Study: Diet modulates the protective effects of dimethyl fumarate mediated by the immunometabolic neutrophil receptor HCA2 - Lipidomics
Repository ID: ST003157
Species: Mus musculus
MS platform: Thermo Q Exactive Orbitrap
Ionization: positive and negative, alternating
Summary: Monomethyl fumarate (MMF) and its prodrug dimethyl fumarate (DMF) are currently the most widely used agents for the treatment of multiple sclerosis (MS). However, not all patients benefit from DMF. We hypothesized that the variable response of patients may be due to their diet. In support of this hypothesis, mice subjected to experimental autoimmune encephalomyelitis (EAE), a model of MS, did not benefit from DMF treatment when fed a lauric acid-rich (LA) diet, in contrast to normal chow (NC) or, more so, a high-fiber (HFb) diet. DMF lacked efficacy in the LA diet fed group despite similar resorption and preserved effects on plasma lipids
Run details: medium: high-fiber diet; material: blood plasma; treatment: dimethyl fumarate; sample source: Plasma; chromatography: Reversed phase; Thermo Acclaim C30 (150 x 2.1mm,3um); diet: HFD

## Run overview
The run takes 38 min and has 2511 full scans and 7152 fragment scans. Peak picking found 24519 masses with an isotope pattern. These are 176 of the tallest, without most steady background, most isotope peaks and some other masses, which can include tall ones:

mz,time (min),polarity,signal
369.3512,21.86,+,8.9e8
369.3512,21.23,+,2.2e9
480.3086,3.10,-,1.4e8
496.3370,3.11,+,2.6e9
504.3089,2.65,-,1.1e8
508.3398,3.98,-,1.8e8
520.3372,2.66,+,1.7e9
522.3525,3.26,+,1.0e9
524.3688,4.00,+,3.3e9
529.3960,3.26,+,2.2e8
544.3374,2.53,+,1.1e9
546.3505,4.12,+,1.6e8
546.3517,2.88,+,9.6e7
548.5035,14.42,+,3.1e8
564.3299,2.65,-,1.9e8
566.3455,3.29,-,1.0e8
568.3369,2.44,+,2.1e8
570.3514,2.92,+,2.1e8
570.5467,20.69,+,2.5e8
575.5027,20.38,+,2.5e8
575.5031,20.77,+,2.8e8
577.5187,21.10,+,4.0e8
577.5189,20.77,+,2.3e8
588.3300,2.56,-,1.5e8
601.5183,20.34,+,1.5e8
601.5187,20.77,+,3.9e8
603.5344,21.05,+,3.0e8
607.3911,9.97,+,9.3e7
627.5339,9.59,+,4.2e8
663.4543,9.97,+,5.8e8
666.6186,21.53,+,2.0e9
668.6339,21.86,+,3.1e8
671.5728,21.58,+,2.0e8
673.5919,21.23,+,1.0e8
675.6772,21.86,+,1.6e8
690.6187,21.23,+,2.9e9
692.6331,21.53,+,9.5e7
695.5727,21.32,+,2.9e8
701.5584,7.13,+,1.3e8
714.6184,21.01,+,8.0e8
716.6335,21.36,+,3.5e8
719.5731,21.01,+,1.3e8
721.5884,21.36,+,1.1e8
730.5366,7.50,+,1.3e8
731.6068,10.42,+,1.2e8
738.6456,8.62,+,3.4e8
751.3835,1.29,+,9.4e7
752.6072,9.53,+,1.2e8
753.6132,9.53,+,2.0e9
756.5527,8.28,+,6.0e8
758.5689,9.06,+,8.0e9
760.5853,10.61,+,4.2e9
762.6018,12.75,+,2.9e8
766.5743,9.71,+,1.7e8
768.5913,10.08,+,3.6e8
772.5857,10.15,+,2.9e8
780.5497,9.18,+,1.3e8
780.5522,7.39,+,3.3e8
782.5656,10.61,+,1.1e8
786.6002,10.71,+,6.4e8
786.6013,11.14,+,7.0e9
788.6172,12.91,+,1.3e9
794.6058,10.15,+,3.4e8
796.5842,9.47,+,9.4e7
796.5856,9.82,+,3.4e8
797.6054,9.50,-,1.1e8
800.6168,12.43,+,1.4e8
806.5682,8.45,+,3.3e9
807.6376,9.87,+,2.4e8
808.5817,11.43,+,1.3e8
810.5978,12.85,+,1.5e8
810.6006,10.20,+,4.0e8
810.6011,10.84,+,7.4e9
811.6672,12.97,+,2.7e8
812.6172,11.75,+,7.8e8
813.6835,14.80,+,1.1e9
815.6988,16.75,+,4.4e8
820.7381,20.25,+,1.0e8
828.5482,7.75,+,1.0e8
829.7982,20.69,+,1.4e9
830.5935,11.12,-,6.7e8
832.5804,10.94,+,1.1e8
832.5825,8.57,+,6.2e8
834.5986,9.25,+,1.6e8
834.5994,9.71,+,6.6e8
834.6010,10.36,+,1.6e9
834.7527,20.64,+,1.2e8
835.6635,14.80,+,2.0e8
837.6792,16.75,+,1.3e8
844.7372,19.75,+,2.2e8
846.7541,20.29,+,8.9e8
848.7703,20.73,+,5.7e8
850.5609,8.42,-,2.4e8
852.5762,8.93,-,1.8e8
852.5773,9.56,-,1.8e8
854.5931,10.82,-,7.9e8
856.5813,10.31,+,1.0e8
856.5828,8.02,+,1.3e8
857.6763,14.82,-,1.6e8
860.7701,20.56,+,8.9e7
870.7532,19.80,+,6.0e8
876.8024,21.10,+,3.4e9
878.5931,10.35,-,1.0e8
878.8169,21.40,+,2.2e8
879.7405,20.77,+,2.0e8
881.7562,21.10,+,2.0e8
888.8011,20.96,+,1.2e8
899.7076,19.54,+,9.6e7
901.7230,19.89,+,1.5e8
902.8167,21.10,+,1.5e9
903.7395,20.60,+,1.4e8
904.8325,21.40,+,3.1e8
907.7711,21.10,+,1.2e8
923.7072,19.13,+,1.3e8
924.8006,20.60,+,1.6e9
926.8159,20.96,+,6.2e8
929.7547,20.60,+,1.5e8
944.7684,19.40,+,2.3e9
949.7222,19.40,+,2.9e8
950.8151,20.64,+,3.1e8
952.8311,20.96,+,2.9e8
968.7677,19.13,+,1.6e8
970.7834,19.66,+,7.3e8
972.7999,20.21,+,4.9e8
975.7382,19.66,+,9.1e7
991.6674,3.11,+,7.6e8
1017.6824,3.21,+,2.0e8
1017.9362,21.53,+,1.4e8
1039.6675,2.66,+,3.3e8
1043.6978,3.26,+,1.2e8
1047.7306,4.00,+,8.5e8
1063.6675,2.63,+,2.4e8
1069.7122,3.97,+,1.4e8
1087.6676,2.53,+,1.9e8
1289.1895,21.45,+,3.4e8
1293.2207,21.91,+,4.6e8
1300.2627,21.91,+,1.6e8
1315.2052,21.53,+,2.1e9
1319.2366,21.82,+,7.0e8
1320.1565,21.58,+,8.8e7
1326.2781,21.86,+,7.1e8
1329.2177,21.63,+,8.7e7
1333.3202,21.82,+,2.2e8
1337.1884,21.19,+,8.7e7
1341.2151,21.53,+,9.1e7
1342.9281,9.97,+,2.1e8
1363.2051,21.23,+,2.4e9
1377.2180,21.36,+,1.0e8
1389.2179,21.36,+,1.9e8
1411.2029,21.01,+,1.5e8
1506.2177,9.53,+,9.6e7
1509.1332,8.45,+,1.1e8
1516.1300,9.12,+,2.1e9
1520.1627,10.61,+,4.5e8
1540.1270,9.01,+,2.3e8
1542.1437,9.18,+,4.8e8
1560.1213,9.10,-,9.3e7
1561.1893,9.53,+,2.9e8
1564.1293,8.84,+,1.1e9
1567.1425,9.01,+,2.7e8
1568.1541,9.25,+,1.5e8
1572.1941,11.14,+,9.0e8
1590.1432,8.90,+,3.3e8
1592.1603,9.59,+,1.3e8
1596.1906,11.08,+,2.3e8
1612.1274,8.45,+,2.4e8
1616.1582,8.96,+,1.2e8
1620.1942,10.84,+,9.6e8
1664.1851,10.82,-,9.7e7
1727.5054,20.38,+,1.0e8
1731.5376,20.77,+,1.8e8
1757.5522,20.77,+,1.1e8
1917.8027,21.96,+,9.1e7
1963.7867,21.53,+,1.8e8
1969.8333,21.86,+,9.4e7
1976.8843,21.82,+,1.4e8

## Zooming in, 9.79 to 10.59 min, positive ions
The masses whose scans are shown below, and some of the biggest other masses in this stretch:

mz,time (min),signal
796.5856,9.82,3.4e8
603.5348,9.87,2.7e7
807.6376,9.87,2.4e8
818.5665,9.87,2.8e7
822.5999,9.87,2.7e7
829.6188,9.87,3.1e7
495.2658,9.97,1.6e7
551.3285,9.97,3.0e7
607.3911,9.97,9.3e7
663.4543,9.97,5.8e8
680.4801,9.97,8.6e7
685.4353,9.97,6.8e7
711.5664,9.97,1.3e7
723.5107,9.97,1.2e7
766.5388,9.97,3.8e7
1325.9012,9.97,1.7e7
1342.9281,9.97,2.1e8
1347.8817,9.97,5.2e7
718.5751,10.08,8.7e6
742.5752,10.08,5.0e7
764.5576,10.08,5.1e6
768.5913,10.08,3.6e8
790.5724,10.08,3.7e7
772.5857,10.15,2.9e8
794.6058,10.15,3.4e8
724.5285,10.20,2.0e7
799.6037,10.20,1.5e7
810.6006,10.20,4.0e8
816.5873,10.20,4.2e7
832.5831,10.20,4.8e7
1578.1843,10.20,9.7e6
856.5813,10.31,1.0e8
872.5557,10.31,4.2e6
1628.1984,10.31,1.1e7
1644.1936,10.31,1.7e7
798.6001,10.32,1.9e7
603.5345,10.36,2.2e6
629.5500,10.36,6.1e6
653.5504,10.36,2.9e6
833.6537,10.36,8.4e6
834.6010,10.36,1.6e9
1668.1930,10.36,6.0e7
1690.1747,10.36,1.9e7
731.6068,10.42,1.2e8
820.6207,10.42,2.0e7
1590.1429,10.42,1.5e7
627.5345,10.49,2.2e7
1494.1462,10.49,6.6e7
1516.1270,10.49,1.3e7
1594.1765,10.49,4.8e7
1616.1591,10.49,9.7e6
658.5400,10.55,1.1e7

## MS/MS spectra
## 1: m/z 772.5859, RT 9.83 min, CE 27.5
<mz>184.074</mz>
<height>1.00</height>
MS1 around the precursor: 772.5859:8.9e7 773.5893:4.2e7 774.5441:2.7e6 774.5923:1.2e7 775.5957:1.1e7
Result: Ion C43H83NO8P+, likely [M+H]+ of C43H82NO8P; structure open. Estimated probability 0.99. Likely class: Glycerophospholipids.

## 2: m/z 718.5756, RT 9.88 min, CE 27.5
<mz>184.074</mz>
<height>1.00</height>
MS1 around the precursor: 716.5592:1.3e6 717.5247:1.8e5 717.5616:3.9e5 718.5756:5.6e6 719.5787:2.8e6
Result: Ion C40H81NO7P+, likely [M+H]+ of C40H80NO7P; structure open. Estimated probability 0.96. Likely class: Glycerophospholipids.

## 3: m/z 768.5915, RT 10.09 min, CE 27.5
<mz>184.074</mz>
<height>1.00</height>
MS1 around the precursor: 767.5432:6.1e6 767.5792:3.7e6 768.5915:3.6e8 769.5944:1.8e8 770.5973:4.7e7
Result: Lipid PC O-36:4 (C44H82NO7P, [M+H]+); chains and positions are not fixed. Estimated probability 0.93.

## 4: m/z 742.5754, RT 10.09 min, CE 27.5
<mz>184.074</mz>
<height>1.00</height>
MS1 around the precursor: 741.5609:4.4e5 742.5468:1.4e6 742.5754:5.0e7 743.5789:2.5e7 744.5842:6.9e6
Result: Ion C42H81NO7P+, likely [M+H]+ of C42H80NO7P; structure open. Estimated probability 0.99. Likely class: Glycerophospholipids.

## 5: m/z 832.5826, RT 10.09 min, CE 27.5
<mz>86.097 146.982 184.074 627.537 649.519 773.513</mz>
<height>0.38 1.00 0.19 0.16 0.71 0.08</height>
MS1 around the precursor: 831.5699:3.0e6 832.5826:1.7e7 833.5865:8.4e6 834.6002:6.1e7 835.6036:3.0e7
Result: Composition C46H84NNaO8P+; not identified further. Estimated probability 0.97. Likely class: Glycerophospholipids.

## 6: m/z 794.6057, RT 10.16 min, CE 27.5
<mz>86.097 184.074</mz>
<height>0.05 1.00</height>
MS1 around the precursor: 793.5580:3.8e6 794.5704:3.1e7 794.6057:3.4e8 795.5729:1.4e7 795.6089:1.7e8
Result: Ion C46H85NO7P+, likely [M+H]+ of C46H84NO7P; structure open. Estimated probability 0.96. Likely class: Glycerophospholipids.

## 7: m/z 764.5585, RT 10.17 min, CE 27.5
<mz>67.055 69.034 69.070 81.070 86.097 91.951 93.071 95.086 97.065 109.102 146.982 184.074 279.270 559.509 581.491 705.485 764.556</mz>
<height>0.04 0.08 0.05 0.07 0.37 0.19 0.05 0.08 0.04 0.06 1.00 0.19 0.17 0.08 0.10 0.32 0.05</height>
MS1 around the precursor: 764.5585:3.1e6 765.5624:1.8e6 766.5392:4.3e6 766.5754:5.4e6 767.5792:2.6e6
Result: Comes out with scan 4, and together they fit one molecule, C42H80NO7P, as [M+H]+ there and [M+Na]+ here. That would make the ion C42H80NNaO7P+.

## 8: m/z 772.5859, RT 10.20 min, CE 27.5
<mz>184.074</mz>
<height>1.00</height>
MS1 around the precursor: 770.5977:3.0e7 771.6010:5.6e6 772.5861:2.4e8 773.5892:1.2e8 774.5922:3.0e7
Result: Ion C43H83NO8P+, likely [M+H]+ of C43H82NO8P; structure open. Estimated probability 0.99. Likely class: Glycerophospholipids.

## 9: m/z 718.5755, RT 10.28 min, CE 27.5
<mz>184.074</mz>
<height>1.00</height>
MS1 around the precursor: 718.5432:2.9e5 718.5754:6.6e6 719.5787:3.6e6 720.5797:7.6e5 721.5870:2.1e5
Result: Lipid: PC O-32:1 (C40H80NO7P, [M+H]+).

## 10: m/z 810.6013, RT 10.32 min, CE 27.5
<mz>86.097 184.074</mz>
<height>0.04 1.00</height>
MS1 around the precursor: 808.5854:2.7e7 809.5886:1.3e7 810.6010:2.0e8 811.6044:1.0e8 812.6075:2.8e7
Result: Ion C46H85NO8P+, likely [M+H]+ of C46H84NO8P; structure open. Estimated probability 1.00. Likely class: Glycerophospholipids.

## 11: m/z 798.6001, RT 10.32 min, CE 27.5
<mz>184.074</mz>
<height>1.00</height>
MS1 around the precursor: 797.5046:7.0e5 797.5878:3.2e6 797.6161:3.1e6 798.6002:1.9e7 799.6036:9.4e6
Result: Composition C45H85NO8P+; not identified further. Estimated probability 1.00. Likely class: Glycerophospholipids.

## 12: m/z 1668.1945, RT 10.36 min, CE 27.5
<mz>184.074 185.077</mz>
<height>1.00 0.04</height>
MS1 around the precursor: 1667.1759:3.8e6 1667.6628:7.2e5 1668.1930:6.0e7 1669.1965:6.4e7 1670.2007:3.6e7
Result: Lipid PC 40:6 (C48H84NO8P, [2M+H]+); chains and positions are not fixed. Another ion of the same compound would help confirm this. Estimated probability 0.91.

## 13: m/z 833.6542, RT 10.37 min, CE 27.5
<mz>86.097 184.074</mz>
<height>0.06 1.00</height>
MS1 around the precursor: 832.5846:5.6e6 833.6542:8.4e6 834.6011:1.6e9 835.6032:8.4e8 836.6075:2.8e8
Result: Ion formula probably C47H91N2NaO6P+. Estimated probability 0.67.

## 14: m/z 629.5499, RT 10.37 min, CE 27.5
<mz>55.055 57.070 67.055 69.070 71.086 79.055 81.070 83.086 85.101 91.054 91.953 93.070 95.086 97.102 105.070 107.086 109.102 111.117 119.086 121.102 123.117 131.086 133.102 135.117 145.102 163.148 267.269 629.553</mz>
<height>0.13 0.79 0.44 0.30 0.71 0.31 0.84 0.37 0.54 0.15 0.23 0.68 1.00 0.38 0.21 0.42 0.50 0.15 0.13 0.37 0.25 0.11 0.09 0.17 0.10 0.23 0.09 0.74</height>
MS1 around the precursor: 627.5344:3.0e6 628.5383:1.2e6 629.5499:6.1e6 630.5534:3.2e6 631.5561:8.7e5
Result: Fragments: 95.086 C7H11+, 93.070 C7H9+, 85.101 C6H13+, 81.070 C6H9+, 71.086 C5H11+, 57.070 C4H9+. Ion formula probably C41H73O4+. Estimated probability 0.74.

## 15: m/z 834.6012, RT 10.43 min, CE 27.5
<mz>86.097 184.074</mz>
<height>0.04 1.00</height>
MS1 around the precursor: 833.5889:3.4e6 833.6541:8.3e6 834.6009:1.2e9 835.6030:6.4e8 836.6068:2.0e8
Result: Appears at about the same time as scan 12, and the two masses fit one molecule, C48H84NO8P, as [2M+H]+ there and [M+H]+ here. Assigned ions: 184.074 C5H15NO4P+, 86.097 C5H12N+. Fragments are those of a phosphatidylcholine. Mass fits PC 40:6, C48H84NO8P, as [M+H]+.

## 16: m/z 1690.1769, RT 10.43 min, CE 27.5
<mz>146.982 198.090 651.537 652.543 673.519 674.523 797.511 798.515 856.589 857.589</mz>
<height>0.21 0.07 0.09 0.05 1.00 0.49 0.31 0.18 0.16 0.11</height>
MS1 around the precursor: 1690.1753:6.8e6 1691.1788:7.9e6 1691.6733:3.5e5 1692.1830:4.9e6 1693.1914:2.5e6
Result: Comes out with scan 12, and together they fit one molecule, C48H84NO8P, as [2M+H]+ there and [2M+Na]+ here. The ion is then C96H168N2NaO16P2+.

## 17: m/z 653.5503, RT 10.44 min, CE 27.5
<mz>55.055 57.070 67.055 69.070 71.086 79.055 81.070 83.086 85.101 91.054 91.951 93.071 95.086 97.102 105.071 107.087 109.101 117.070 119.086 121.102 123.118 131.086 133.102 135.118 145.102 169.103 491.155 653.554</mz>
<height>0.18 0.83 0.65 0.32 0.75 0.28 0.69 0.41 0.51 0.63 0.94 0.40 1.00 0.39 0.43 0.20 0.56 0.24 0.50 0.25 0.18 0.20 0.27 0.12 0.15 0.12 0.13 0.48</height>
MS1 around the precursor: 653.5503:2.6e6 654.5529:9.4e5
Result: Ion C43H73O4+, likely [M+H-H2O]+ of C43H74O5; structure open. Estimated probability 0.82. Likely class: Glycerolipids. This scan alone may not settle the call.

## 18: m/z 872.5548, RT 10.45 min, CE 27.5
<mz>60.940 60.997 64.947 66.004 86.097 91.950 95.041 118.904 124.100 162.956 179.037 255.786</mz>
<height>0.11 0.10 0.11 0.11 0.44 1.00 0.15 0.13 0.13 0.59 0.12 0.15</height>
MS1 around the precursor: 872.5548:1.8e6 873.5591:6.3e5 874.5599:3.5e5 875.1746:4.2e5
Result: Ion formula probably C48H84KNO8P+. Another ion of the same compound would help confirm this. Some main peaks are unassigned, so the spectrum may be mixed.

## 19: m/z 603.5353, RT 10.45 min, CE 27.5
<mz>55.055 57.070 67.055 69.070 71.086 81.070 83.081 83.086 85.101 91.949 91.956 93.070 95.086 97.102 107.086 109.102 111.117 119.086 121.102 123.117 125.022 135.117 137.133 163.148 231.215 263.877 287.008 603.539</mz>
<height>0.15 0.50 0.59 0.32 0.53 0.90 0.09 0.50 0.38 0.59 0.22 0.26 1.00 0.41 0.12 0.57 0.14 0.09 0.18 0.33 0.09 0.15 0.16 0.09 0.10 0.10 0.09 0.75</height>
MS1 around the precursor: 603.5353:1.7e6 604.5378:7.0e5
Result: Fragment formulas: 95.086 C7H11+, 81.070 C6H9+. Ion C39H71O4+, likely [M+H-H2O]+ of C39H72O5; structure open. Estimated probability 0.79.

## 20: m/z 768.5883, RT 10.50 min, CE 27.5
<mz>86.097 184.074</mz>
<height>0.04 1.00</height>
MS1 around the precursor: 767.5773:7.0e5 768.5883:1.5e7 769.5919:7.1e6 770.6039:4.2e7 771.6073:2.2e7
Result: Assigned ions: 184.074 C5H15NO4P+, 86.097 C5H12N+. ether phosphatidylcholine; PC O-36:4; C44H82NO7P; [M+H]+.

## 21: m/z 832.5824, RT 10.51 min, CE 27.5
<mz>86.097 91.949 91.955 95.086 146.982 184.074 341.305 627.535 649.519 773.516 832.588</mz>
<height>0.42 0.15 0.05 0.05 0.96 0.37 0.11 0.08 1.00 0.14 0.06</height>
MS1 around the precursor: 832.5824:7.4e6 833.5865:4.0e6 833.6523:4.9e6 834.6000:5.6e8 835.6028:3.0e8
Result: Appears at about the same time as scan 10, and together they fit one molecule, C46H84NO8P, as [M+H]+ there and [M+Na]+ here. So this ion is probably C46H84NNaO8P+.

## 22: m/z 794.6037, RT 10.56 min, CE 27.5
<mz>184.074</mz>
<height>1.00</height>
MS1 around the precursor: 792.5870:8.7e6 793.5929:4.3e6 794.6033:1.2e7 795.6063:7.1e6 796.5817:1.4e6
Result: ether phosphatidylcholine; PC O-38:5; C46H84NO7P; [M+H]+. Only the total of carbons and double bonds is known.

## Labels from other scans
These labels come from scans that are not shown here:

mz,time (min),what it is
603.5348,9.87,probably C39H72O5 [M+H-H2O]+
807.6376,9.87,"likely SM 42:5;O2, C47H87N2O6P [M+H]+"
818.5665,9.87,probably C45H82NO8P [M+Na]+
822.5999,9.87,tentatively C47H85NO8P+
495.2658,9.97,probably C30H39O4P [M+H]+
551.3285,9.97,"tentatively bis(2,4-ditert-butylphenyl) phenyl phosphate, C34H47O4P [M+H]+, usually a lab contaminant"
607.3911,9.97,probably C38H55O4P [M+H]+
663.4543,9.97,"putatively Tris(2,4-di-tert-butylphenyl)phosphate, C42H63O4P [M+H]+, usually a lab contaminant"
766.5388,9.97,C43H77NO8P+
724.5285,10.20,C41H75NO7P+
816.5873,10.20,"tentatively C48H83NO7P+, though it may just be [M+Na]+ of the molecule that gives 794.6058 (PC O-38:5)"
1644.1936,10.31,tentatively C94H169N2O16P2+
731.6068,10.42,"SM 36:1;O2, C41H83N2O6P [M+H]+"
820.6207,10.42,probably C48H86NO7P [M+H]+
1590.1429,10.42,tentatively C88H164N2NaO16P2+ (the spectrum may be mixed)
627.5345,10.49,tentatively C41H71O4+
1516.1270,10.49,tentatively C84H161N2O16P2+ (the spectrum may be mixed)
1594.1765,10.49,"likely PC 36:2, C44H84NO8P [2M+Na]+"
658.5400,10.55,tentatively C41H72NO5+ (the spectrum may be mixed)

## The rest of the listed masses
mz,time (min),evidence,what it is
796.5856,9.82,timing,probably [M+H]+ of the molecule that gives 818.5665 (C45H82NO8P)
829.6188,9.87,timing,probably [M+Na]+ of the molecule that gives 807.6376 (likely SM 42:5;O2)
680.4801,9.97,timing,"probably [M+NH4]+ of the molecule that gives 663.4543 (putatively Tris(2,4-di-tert-butylphenyl)phosphate), usually a lab contaminant"
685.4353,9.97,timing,"probably [M+Na]+ of the molecule that gives 663.4543 (putatively Tris(2,4-di-tert-butylphenyl)phosphate), usually a lab contaminant"
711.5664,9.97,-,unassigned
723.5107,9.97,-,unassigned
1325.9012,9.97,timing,"probably [2M+H]+ of the molecule that gives 663.4543 (putatively Tris(2,4-di-tert-butylphenyl)phosphate), usually a lab contaminant"
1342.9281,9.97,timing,"probably [2M+NH4]+ of the molecule that gives 663.4543 (putatively Tris(2,4-di-tert-butylphenyl)phosphate), usually a lab contaminant"
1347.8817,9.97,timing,"probably [2M+Na]+ of the molecule that gives 663.4543 (putatively Tris(2,4-di-tert-butylphenyl)phosphate), usually a lab contaminant"
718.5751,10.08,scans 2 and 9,"PC O-32:1, C40H80NO7P [M+H]+"
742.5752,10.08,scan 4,probably C42H80NO7P [M+H]+
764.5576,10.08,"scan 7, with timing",probably [M+Na]+ of the molecule that gives 742.5752 (C42H80NO7P)
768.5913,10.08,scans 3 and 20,"PC O-36:4, C44H82NO7P [M+H]+"
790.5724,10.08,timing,probably [M+Na]+ of the molecule that gives 768.5913 (PC O-36:4)
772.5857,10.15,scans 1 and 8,probably C43H82NO8P [M+H]+
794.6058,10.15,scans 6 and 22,"PC O-38:5, C46H84NO7P [M+H]+"
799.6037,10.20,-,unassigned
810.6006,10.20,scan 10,probably C46H84NO8P [M+H]+
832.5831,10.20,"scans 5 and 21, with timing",probably [M+Na]+ of the molecule that gives 810.6006 (C46H84NO8P)
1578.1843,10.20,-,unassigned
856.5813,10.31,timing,probably [M+Na]+ of the molecule that gives 834.6010 (PC 40:6)
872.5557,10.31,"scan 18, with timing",probably [M+K]+ of the molecule that gives 834.6010 (PC 40:6)
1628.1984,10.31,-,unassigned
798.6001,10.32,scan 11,C45H85NO8P+
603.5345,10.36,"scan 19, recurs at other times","probably C39H72O5 [M+H-H2O]+ (perhaps background, or a peak's tail)"
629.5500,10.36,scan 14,tentatively C41H73O4+
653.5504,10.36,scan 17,probably C43H74O5 [M+H-H2O]+
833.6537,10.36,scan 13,tentatively C47H91N2NaO6P+
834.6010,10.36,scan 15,"PC 40:6, C48H84NO8P [M+H]+"
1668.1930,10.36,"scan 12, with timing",probably [2M+H]+ of the molecule that gives 834.6010 (PC 40:6)
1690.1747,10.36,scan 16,probably C96H168N2NaO16P2+ (the spectrum may be mixed)
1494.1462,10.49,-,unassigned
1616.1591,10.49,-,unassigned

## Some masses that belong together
- At 9.87 min, 2 masses probably come from one molecule, likely SM 42:5;O2 (C47H87N2O6P): 807.6376 [M+H]+ and 829.6188 [M+Na]+.
- At 9.87 min, 2 masses probably come from one molecule, C45H82NO8P: 818.5665 [M+Na]+ and 796.5856 [M+H]+.
- At 9.97 min, 6 masses probably come from one molecule, putatively Tris(2,4-di-tert-butylphenyl)phosphate (C42H63O4P), usually a lab contaminant: 663.4543 [M+H]+, 685.4353 [M+Na]+, 680.4801 [M+NH4]+, 1325.9012 [2M+H]+, 1347.8817 [2M+Na]+ and 1342.9281 [2M+NH4]+.
- At 10.08 min, 2 masses probably come from one molecule, PC O-36:4 (C44H82NO7P): 768.5913 [M+H]+ and 790.5724 [M+Na]+.
- At 10.08 min, 2 masses probably come from one molecule, C42H80NO7P: 742.5752 [M+H]+ and 764.5576 [M+Na]+.
- At 10.20 min, 2 masses probably come from one molecule, C46H84NO8P: 810.6006 [M+H]+ and 832.5831 [M+Na]+.
- At 10.36 min, 4 masses probably come from one molecule, PC 40:6 (C48H84NO8P): 834.6010 [M+H]+, 856.5813 [M+Na]+, 872.5557 [M+K]+ and 1668.1930 [2M+H]+.